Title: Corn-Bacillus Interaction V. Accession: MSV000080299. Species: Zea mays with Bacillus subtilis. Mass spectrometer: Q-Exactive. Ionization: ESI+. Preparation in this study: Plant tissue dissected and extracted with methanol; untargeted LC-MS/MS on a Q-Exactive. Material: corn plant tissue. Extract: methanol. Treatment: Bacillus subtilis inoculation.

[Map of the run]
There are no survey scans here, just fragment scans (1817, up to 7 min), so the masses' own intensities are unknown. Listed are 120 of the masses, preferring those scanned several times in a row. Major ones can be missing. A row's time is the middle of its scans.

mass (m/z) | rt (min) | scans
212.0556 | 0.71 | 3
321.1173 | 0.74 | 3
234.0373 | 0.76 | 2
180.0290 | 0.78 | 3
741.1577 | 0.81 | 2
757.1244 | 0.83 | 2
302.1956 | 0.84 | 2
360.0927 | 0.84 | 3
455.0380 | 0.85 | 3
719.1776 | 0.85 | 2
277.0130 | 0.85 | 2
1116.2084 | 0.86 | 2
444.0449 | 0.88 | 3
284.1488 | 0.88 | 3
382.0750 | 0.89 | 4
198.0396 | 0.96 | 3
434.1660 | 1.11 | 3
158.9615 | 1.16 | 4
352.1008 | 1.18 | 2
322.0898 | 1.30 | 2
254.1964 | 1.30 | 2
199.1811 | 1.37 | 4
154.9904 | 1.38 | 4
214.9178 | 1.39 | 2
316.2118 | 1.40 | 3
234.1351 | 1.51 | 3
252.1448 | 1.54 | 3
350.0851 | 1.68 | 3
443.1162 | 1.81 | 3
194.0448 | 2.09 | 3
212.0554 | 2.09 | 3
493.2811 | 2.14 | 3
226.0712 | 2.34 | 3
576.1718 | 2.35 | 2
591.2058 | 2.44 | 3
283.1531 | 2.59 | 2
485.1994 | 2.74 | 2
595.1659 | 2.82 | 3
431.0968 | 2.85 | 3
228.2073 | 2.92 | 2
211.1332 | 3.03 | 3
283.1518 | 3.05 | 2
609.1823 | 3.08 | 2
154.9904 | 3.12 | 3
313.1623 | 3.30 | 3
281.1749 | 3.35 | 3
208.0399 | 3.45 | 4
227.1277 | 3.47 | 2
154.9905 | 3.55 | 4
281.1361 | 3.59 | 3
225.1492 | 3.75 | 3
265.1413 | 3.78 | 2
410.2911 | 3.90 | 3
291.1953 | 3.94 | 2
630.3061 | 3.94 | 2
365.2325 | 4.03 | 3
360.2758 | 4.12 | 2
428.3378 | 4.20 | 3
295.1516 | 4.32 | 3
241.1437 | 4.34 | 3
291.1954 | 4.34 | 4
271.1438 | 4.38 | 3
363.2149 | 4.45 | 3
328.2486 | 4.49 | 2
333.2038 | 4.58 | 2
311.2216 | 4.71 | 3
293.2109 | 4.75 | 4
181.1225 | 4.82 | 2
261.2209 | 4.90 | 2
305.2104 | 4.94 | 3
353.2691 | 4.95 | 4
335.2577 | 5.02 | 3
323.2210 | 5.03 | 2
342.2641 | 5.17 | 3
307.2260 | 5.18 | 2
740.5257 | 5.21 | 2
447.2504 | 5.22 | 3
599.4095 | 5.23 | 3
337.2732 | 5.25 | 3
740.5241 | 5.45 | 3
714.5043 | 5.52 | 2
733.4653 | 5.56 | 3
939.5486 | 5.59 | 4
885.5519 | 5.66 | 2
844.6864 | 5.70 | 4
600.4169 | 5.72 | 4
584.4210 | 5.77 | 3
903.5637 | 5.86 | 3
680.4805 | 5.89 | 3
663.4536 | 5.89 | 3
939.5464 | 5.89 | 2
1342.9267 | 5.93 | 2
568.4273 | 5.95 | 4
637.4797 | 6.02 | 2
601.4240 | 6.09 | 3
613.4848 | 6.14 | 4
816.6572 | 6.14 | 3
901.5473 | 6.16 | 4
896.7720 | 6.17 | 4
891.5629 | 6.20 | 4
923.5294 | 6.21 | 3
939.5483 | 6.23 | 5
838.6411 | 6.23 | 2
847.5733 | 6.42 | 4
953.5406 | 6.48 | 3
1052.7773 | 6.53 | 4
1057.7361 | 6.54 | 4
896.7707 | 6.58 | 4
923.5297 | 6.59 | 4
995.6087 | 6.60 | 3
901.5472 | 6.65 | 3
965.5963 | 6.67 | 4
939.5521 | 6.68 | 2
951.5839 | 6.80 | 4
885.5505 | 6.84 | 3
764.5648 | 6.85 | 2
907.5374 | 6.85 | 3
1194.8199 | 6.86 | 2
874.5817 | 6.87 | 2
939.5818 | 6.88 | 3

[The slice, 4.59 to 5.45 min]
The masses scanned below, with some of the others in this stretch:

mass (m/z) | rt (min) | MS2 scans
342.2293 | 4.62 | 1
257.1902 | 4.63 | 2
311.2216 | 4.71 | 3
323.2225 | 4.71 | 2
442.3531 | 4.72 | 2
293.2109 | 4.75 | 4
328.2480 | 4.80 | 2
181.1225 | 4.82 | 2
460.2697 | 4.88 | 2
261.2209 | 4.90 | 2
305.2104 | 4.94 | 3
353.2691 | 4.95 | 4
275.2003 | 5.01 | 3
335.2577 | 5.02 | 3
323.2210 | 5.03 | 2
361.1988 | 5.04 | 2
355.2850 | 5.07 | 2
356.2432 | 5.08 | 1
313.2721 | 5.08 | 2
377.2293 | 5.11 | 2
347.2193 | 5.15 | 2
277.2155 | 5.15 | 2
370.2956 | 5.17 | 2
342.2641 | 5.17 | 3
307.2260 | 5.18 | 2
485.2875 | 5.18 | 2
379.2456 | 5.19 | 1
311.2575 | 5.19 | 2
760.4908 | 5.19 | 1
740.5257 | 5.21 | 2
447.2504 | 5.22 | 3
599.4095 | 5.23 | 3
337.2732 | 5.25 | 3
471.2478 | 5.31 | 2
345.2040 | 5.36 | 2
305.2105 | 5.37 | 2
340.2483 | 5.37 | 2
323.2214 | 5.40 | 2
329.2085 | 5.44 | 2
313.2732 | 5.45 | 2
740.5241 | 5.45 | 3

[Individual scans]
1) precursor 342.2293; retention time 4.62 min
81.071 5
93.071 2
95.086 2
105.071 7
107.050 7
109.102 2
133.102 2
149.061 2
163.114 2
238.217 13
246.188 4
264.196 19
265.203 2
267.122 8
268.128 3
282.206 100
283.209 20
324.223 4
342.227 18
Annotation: Tentative composition C18H32NO5+. (p = 0.77).
Annotated peaks: m/z 81.071 C6H9+; m/z 238.217 C15H28NO+ (C3H4O4 lost); m/z 264.196 C16H26NO2+ (C2H6O3 lost); m/z 282.206 C16H28NO3+ (C2H4O2 lost); m/z 342.227 C18H32NO5+ (precursor)

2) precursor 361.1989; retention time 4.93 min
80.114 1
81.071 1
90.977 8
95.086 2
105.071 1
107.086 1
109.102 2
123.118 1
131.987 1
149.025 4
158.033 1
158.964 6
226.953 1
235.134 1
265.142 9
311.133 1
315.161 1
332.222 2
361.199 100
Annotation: Tentative composition C19H30NaO5+. This scan alone may not settle the call.

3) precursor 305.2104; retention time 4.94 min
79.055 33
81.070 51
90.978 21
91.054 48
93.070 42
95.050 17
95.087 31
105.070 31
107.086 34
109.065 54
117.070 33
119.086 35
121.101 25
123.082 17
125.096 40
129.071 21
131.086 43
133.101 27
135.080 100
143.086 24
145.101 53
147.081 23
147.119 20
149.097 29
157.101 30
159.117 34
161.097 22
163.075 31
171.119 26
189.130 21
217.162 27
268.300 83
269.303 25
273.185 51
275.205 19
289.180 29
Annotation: Losses from the precursor: CH4O to 273.185. Fragments with one fitting formula: 159.117 C12H15+, 157.101 C12H13+, 149.097 C10H13O+, 145.101 C11H13+, 143.086 C11H11+, 135.080 C9H11O+, 133.101 C10H13+, 131.086 C10H11+, 125.096 C8H13O+, 121.101 C9H13+, 119.086 C9H11+, 117.070 C9H9+, 109.065 C7H9O+, 107.086 C8H11+, 105.070 C8H9+, 93.070 C7H9+, 91.054 C7H7+, 81.070 C6H9+, 79.055 C6H7+.

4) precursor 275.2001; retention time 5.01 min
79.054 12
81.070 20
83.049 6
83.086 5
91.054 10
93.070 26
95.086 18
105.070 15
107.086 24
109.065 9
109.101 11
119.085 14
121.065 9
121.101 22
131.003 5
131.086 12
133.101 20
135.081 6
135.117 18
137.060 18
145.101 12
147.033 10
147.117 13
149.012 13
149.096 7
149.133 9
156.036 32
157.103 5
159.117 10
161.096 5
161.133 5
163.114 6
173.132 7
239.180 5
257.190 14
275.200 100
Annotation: The ion is C18H27O2+. (p = 1.00). Class: Fatty Acyls.
Annotated peaks: m/z 79.054 C6H7+ (C12H20O2 lost); m/z 81.070 C6H9+ (C12H18O2 lost); m/z 83.049 C5H7O+ (C13H20O lost); m/z 83.086 C6H11+ (C12H16O2 lost); m/z 91.054 C7H7+ (C11H20O2 lost); m/z 93.070 C7H9+ (C11H18O2 lost); m/z 95.086 C7H11+ (C11H16O2 lost); m/z 105.070 C8H9+ (C10H18O2 lost); m/z 107.086 C8H11+ (C10H16O2 lost); m/z 109.065 C7H9O+ (C11H18O lost); m/z 109.101 C8H13+ (C10H14O2 lost); m/z 119.085 C9H11+ (C9H16O2 lost); m/z 121.065 C8H9O+ (C10H18O lost); m/z 121.101 C9H13+ (C9H14O2 lost); m/z 131.086 C10H11+ (C8H16O2 lost); m/z 133.101 C10H13+ (C8H14O2 lost); m/z 135.081 C9H11O+ (C9H16O lost); m/z 135.117 C10H15+ (C8H12O2 lost); m/z 137.060 C8H9O2+ (C10H18 lost); m/z 145.101 C11H13+ (C7H14O2 lost); m/z 147.117 C11H15+ (C7H12O2 lost); m/z 149.096 C10H13O+ (C8H14O lost); m/z 149.133 C11H17+ (C7H10O2 lost); m/z 159.117 C12H15+ (C6H12O2 lost); m/z 161.096 C11H13O+ (C7H14O lost); m/z 161.133 C12H17+ (C6H10O2 lost); m/z 173.132 C13H17+ (C5H10O2 lost); m/z 239.180 C18H23+ (2 H2O lost); m/z 257.190 C18H25O+ (H2O lost); m/z 275.200 C18H27O2+ (precursor)

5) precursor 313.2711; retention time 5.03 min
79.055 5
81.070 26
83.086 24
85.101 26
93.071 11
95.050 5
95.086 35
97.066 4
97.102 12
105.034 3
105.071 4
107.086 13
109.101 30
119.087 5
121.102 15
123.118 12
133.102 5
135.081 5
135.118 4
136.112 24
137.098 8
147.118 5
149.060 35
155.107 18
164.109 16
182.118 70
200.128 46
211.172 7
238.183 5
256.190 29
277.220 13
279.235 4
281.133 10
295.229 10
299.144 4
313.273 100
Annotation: Tentative composition C19H37O3+.

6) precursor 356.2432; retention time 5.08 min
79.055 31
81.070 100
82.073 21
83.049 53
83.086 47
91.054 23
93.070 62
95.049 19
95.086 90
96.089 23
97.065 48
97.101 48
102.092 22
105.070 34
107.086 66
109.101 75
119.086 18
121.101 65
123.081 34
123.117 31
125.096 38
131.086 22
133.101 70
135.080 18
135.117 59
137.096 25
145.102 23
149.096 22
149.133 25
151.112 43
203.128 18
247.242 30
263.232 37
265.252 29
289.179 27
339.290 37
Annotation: The ion is C19H34NO5+. (p = 1.00).
Annotated peaks: m/z 79.055 C6H7+; m/z 81.070 C6H9+; m/z 83.049 C5H7O+; m/z 83.086 C6H11+; m/z 91.054 C7H7+; m/z 93.070 C7H9+; m/z 95.049 C6H7O+; m/z 95.086 C7H11+; m/z 97.065 C6H9O+; m/z 97.101 C7H13+; m/z 105.070 C8H9+; m/z 107.086 C8H11+; m/z 109.101 C8H13+; m/z 119.086 C9H11+; m/z 121.101 C9H13+; m/z 123.081 C8H11O+; m/z 123.117 C9H15+; m/z 125.096 C8H13O+; m/z 131.086 C10H11+; m/z 133.101 C10H13+; m/z 135.080 C9H11O+; m/z 135.117 C10H15+; m/z 137.096 C9H13O+; m/z 145.102 C11H13+; m/z 149.096 C10H13O+; m/z 149.133 C11H17+; m/z 151.112 C10H15O+; m/z 203.128 C10H19O4+ (C9H15NO lost); m/z 247.242 C18H31+ (CH3NO5 lost); m/z 265.252 C18H33O+ (CHNO4 lost); m/z 289.179 C18H25O3+

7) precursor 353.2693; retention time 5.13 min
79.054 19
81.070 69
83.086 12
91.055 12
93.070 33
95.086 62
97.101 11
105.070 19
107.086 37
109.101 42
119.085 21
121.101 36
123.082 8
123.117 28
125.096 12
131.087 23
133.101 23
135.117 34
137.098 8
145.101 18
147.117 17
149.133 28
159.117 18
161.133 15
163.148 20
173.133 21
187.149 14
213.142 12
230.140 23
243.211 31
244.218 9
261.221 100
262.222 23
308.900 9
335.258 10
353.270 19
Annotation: A weak lead: MG 18:3, C21H36O4, [M+H]+. (p = 0.56).
Annotated peaks: m/z 79.054 C6H7+; m/z 81.070 C6H9+; m/z 83.086 C6H11+; m/z 91.055 C7H7+; m/z 93.070 C7H9+; m/z 95.086 C7H11+; m/z 97.101 C7H13+; m/z 105.070 C8H9+; m/z 107.086 C8H11+; m/z 109.101 C8H13+; m/z 119.085 C9H11+; m/z 121.101 C9H13+; m/z 123.117 C9H15+; m/z 125.096 C8H13O+; m/z 133.101 C10H13+; m/z 135.117 C10H15+; m/z 145.101 C11H13+; m/z 147.117 C11H15+; m/z 149.133 C11H17+; m/z 159.117 C12H15+; m/z 161.133 C12H17+ (C9H20O4 lost); m/z 163.148 C12H19+ (C9H18O4 lost); m/z 173.133 C13H17+; m/z 187.149 C14H19+; m/z 243.211 C18H27+; m/z 261.221 C18H29O+ (C3H8O3 lost); m/z 335.258 C21H35O3+ (H2O lost); m/z 353.270 C21H37O4+ (precursor)

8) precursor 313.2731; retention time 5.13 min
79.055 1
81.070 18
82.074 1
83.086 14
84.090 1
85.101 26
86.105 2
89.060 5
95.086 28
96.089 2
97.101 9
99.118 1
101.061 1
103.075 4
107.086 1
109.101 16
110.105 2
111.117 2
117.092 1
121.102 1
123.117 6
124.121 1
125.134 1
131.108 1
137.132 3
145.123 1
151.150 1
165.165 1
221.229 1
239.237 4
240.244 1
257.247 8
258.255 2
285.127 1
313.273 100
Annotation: Probably MG 16:0, C19H38O4, as [M+H-H2O]+. (p = 0.77).
Annotated peaks: m/z 81.070 C6H9+; m/z 83.086 C6H11+; m/z 85.101 C6H13+; m/z 95.086 C7H11+; m/z 97.101 C7H13+; m/z 103.075 C5H11O2+; m/z 109.101 C8H13+; m/z 111.117 C8H15+; m/z 123.117 C9H15+ (C10H22O3 lost); m/z 137.132 C10H17+ (C9H20O3 lost); m/z 239.237 C16H31O+ (C3H6O2 lost); m/z 257.247 C16H33O2+ (C3H4O lost); m/z 313.273 C19H37O3+ (precursor)

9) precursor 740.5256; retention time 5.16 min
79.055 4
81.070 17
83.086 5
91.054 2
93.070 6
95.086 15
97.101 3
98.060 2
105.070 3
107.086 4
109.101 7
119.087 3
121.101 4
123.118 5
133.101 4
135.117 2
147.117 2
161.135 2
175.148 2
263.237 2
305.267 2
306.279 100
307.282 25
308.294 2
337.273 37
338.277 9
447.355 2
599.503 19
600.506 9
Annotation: Likely formula C41H74NO8P ([M+H]+, ion C41H75NO8P+). (p = 0.98). Class: Glycerophospholipids.
Annotated peaks: m/z 79.055 C6H7+; m/z 81.070 C6H9+; m/z 83.086 C6H11+; m/z 93.070 C7H9+; m/z 95.086 C7H11+; m/z 107.086 C8H11+; m/z 109.101 C8H13+; m/z 306.279 C20H36NO+; m/z 337.273 C21H37O3+; m/z 599.503 C39H67O4+ (C2H8NO4P lost)

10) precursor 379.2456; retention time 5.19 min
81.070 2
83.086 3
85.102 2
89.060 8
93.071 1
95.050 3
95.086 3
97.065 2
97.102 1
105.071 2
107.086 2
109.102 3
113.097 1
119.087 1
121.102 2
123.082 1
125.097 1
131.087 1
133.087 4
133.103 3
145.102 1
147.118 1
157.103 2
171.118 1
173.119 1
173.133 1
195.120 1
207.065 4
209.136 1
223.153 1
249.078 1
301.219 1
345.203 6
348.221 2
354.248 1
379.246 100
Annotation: Likely formula C20H36O5 ([M+Na]+, ion C20H36NaO5+). (p = 0.95). Class: Prenol lipids.
Annotated peaks: m/z 81.070 C6H9+; m/z 83.086 C6H11+; m/z 85.102 C6H13+; m/z 93.071 C7H9+; m/z 95.050 C6H7O+; m/z 95.086 C7H11+; m/z 97.065 C6H9O+; m/z 97.102 C7H13+; m/z 105.071 C8H9+; m/z 107.086 C8H11+; m/z 113.097 C7H13O+; m/z 121.102 C9H13+; m/z 145.102 C11H13+; m/z 171.118 C13H15+; m/z 173.133 C13H17+; m/z 379.246 C20H36NaO5+ (precursor)

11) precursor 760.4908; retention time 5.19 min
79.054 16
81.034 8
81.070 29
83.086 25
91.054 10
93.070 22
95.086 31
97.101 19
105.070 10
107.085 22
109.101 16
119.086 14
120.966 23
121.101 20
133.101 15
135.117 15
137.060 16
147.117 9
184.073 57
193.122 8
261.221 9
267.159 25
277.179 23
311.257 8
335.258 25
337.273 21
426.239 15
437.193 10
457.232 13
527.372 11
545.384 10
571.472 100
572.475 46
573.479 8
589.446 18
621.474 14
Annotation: Tentative composition C43H71NO8P+. This spectrum alone may not be enough to confirm it. (p = 0.63).
Annotated peaks: m/z 79.054 C6H7+; m/z 81.034 C5H5O+; m/z 81.070 C6H9+; m/z 83.086 C6H11+; m/z 91.054 C7H7+; m/z 93.070 C7H9+; m/z 95.086 C7H11+; m/z 97.101 C7H13+; m/z 105.070 C8H9+; m/z 107.085 C8H11+; m/z 109.101 C8H13+; m/z 119.086 C9H11+; m/z 121.101 C9H13+; m/z 133.101 C10H13+; m/z 135.117 C10H15+; m/z 137.060 C8H9O2+; m/z 147.117 C11H15+; m/z 184.073 C5H15NO4P+; m/z 193.122 C12H17O2+; m/z 261.221 C18H29O+; m/z 267.159 C15H23O4+; m/z 277.179 C17H25O3+; m/z 311.257 C19H35O3+; m/z 335.258 C21H35O3+; m/z 337.273 C21H37O3+; m/z 426.239 C22H37NO5P+; m/z 571.472 C37H63O4+ (C6H8NO4P lost)

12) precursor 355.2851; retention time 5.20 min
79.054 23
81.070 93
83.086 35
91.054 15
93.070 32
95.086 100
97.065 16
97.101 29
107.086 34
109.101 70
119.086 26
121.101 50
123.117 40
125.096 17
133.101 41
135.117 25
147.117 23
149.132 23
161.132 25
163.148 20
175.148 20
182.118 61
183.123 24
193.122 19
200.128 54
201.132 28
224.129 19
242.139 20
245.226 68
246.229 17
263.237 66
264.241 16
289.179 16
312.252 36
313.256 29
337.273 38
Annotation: Likely formula C21H38O4 ([M+H]+, ion C21H39O4+). (p = 0.91).
Annotated peaks: m/z 79.054 C6H7+; m/z 81.070 C6H9+; m/z 83.086 C6H11+; m/z 91.054 C7H7+; m/z 93.070 C7H9+; m/z 95.086 C7H11+; m/z 97.065 C6H9O+; m/z 97.101 C7H13+; m/z 107.086 C8H11+; m/z 109.101 C8H13+; m/z 119.086 C9H11+; m/z 121.101 C9H13+; m/z 123.117 C9H15+; m/z 125.096 C8H13O+; m/z 133.101 C10H13+; m/z 135.117 C10H15+; m/z 147.117 C11H15+; m/z 149.132 C11H17+; m/z 161.132 C12H17+; m/z 163.148 C12H19+ (C9H20O4 lost); m/z 175.148 C13H19+; m/z 193.122 C12H17O2+; m/z 245.226 C18H29+; m/z 263.237 C18H31O+ (C3H8O3 lost); m/z 337.273 C21H37O3+ (H2O lost)

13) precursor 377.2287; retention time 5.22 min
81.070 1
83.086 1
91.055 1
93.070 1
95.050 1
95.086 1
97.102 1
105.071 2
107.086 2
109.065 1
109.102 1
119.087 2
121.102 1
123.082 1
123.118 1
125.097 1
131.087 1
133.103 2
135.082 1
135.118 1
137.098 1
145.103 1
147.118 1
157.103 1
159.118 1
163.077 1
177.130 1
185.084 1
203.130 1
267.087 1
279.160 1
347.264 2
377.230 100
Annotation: Likely formula C20H34O5 ([M+Na]+, ion C20H34NaO5+). (p = 0.90).
Annotated peaks: m/z 81.070 C6H9+; m/z 83.086 C6H11+; m/z 91.055 C7H7+; m/z 93.070 C7H9+; m/z 95.050 C6H7O+; m/z 95.086 C7H11+; m/z 97.102 C7H13+; m/z 105.071 C8H9+; m/z 107.086 C8H11+; m/z 109.065 C7H9O+; m/z 109.102 C8H13+; m/z 121.102 C9H13+; m/z 123.118 C9H15+; m/z 125.097 C8H13O+; m/z 279.160 C16H23O4+; m/z 377.230 C20H34NaO5+ (precursor)

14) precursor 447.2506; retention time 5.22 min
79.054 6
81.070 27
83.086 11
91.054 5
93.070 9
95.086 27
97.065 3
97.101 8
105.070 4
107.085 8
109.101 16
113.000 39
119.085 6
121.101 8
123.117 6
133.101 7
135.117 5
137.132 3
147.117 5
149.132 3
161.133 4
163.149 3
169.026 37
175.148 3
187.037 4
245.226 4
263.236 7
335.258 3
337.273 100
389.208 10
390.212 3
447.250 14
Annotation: The ion is C20H41NaO7P+. (p = 0.98).
Annotated peaks: m/z 79.054 C6H7+; m/z 81.070 C6H9+; m/z 83.086 C6H11+; m/z 91.054 C7H7+; m/z 93.070 C7H9+; m/z 95.086 C7H11+; m/z 97.101 C7H13+; m/z 105.070 C8H9+; m/z 107.085 C8H11+; m/z 109.101 C8H13+; m/z 119.085 C9H11+; m/z 121.101 C9H13+; m/z 123.117 C9H15+; m/z 133.101 C10H13+; m/z 135.117 C10H15+; m/z 147.117 C11H15+; m/z 161.133 C12H17+; m/z 245.226 C18H29+; m/z 263.236 C18H31O+; m/z 447.250 C20H41NaO7P+ (precursor)

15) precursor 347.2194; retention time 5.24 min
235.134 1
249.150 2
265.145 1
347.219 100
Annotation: Tentative composition C19H32NaO4+. This scan alone may not settle the call.

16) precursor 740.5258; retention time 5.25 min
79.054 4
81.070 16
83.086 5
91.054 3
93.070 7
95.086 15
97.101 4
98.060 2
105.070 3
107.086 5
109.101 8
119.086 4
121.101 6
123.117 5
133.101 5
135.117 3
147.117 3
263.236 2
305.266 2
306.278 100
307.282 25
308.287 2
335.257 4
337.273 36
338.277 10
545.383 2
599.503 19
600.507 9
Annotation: Likely formula C41H74NO8P ([M+H]+, ion C41H75NO8P+). (p = 0.97). Class: Glycerophospholipids.
Annotated peaks: m/z 79.054 C6H7+; m/z 81.070 C6H9+; m/z 83.086 C6H11+; m/z 93.070 C7H9+; m/z 95.086 C7H11+; m/z 107.086 C8H11+; m/z 109.101 C8H13+; m/z 121.101 C9H13+; m/z 123.117 C9H15+; m/z 133.101 C10H13+; m/z 306.278 C20H36NO+; m/z 337.273 C21H37O3+; m/z 599.503 C39H67O4+ (C2H8NO4P lost)

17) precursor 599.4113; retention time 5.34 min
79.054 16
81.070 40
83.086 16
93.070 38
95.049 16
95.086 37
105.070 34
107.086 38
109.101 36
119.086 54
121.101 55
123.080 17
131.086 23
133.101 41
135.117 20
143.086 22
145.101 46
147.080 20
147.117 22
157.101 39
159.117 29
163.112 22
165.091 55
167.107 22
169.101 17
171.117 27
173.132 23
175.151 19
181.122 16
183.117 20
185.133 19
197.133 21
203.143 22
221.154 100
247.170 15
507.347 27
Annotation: Tentative composition C40H55O4+. (p = 0.72).
Annotated peaks: m/z 79.054 C6H7+; m/z 81.070 C6H9+; m/z 83.086 C6H11+; m/z 93.070 C7H9+; m/z 95.049 C6H7O+; m/z 95.086 C7H11+; m/z 105.070 C8H9+; m/z 107.086 C8H11+; m/z 109.101 C8H13+; m/z 119.086 C9H11+; m/z 121.101 C9H13+; m/z 123.080 C8H11O+; m/z 131.086 C10H11+; m/z 133.101 C10H13+; m/z 135.117 C10H15+; m/z 143.086 C11H11+; m/z 145.101 C11H13+; m/z 147.080 C10H11O+; m/z 147.117 C11H15+; m/z 157.101 C12H13+; m/z 159.117 C12H15+; m/z 163.112 C11H15O+; m/z 165.091 C10H13O2+; m/z 167.107 C10H15O2+; m/z 169.101 C13H13+; m/z 171.117 C13H15+; m/z 173.132 C13H17+; m/z 181.122 C11H17O2+; m/z 183.117 C14H15+; m/z 185.133 C14H17+; m/z 197.133 C15H17+; m/z 203.143 C14H19O+; m/z 221.154 C14H21O2+; m/z 247.170 C16H23O2+; m/z 507.347 C33H47O4+ (C7H8 lost)

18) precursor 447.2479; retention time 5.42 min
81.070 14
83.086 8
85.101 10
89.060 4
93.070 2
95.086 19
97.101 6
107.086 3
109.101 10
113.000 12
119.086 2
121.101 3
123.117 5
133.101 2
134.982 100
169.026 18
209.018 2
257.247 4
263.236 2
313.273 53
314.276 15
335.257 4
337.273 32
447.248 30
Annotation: Tentatively CCCCCCCCCCCCCCCC(=O)OCC(O)COP(=O)(O)OC or a related isomer (C20H41O7P, [M+Na]+). (p = 0.52).
Annotated peaks: m/z 81.070 C6H9+; m/z 83.086 C6H11+; m/z 85.101 C6H13+; m/z 95.086 C7H11+; m/z 97.101 C7H13+; m/z 109.101 C8H13+; m/z 123.117 C9H15+; m/z 134.982 CH5NaO4P+; m/z 313.273 C19H37O3+ (CH4NaO4P lost); m/z 447.248 C20H41NaO7P+ (precursor)
Chance of each structure for C20H41O7P [M+Na]+: CCCCCCCCCCCCCCCC(=O)OCC(O)COP(=O)(O)OC: 0.41; CCCCCCCCCCCCCCCC(=O)OC(CO)COP(=O)(O)OC (in silico): 0.03; other: 0.56

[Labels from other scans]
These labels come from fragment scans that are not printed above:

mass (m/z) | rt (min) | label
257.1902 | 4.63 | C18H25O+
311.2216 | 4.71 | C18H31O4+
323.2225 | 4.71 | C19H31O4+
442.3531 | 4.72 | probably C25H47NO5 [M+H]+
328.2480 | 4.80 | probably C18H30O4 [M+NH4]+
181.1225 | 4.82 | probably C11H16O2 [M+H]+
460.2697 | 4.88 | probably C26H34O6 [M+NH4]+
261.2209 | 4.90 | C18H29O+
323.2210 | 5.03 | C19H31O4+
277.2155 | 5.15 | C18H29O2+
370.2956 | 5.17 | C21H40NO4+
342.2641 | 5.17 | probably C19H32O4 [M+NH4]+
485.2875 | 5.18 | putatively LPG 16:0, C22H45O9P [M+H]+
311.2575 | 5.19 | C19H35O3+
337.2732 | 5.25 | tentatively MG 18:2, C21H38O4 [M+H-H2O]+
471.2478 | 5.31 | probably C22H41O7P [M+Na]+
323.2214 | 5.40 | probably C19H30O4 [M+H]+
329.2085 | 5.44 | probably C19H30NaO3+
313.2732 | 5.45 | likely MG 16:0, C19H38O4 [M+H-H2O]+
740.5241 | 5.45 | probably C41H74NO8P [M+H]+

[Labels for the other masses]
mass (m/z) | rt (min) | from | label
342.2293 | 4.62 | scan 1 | tentatively C18H32NO5+
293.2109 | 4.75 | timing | probably [M+H-H2O]+ of the molecule that gives 328.2480 (C18H30O4)
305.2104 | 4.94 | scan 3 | unknown
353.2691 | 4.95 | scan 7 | tentatively MG 18:3, C21H36O4 [M+H]+
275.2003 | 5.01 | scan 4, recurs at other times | C18H27O2+ (perhaps background, or a peak's tail)
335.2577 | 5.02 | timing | probably [M+H-H2O]+ of the molecule that gives 353.2691 (tentatively MG 18:3)
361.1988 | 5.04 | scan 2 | tentatively C19H30NaO5+
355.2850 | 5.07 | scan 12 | probably C21H38O4 [M+H]+
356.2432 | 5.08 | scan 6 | C19H34NO5+
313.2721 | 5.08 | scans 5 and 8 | likely MG 16:0, C19H38O4 [M+H-H2O]+
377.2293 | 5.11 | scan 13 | probably C20H34O5 [M+Na]+
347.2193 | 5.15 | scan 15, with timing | probably [M+Na]+ of the molecule that gives 342.2641 (C19H32O4)
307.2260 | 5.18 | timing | probably [M+H-H2O]+ of the molecule that gives 342.2641 (C19H32O4)
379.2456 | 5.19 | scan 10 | probably C20H36O5 [M+Na]+
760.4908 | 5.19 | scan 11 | tentatively C43H71NO8P+
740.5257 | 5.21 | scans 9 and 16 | probably C41H74NO8P [M+H]+
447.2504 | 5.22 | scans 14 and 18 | tentatively CCCCCCCCCCCCCCCC(=O)OCC(O)COP(=O)(O)OC or an isomer, C20H41O7P [M+Na]+
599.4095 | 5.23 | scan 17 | tentatively C40H55O4+
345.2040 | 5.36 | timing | probably [M+Na]+ of the molecule that gives 323.2214 (C19H30O4)
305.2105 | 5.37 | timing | probably [M+H-H2O]+ of the molecule that gives 323.2214 (C19H30O4)
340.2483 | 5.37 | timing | probably [M+NH4]+ of the molecule that gives 323.2214 (C19H30O4)

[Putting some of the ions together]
- At 4.80 min, 2 masses probably come from one molecule, C18H30O4: 328.2480 [M+NH4]+ and 293.2109 [M+H-H2O]+.
- At 4.95 min, 2 masses probably come from one molecule, tentatively MG 18:3 (C21H36O4): 353.2691 [M+H]+ and 335.2577 [M+H-H2O]+.
- At 5.17 min, 3 masses probably come from one molecule, C19H32O4: 342.2641 [M+NH4]+, 347.2193 [M+Na]+ and 307.2260 [M+H-H2O]+.
- At 5.40 min, 4 masses probably come from one molecule, C19H30O4: 323.2214 [M+H]+, 345.2040 [M+Na]+, 340.2483 [M+NH4]+ and 305.2105 [M+H-H2O]+.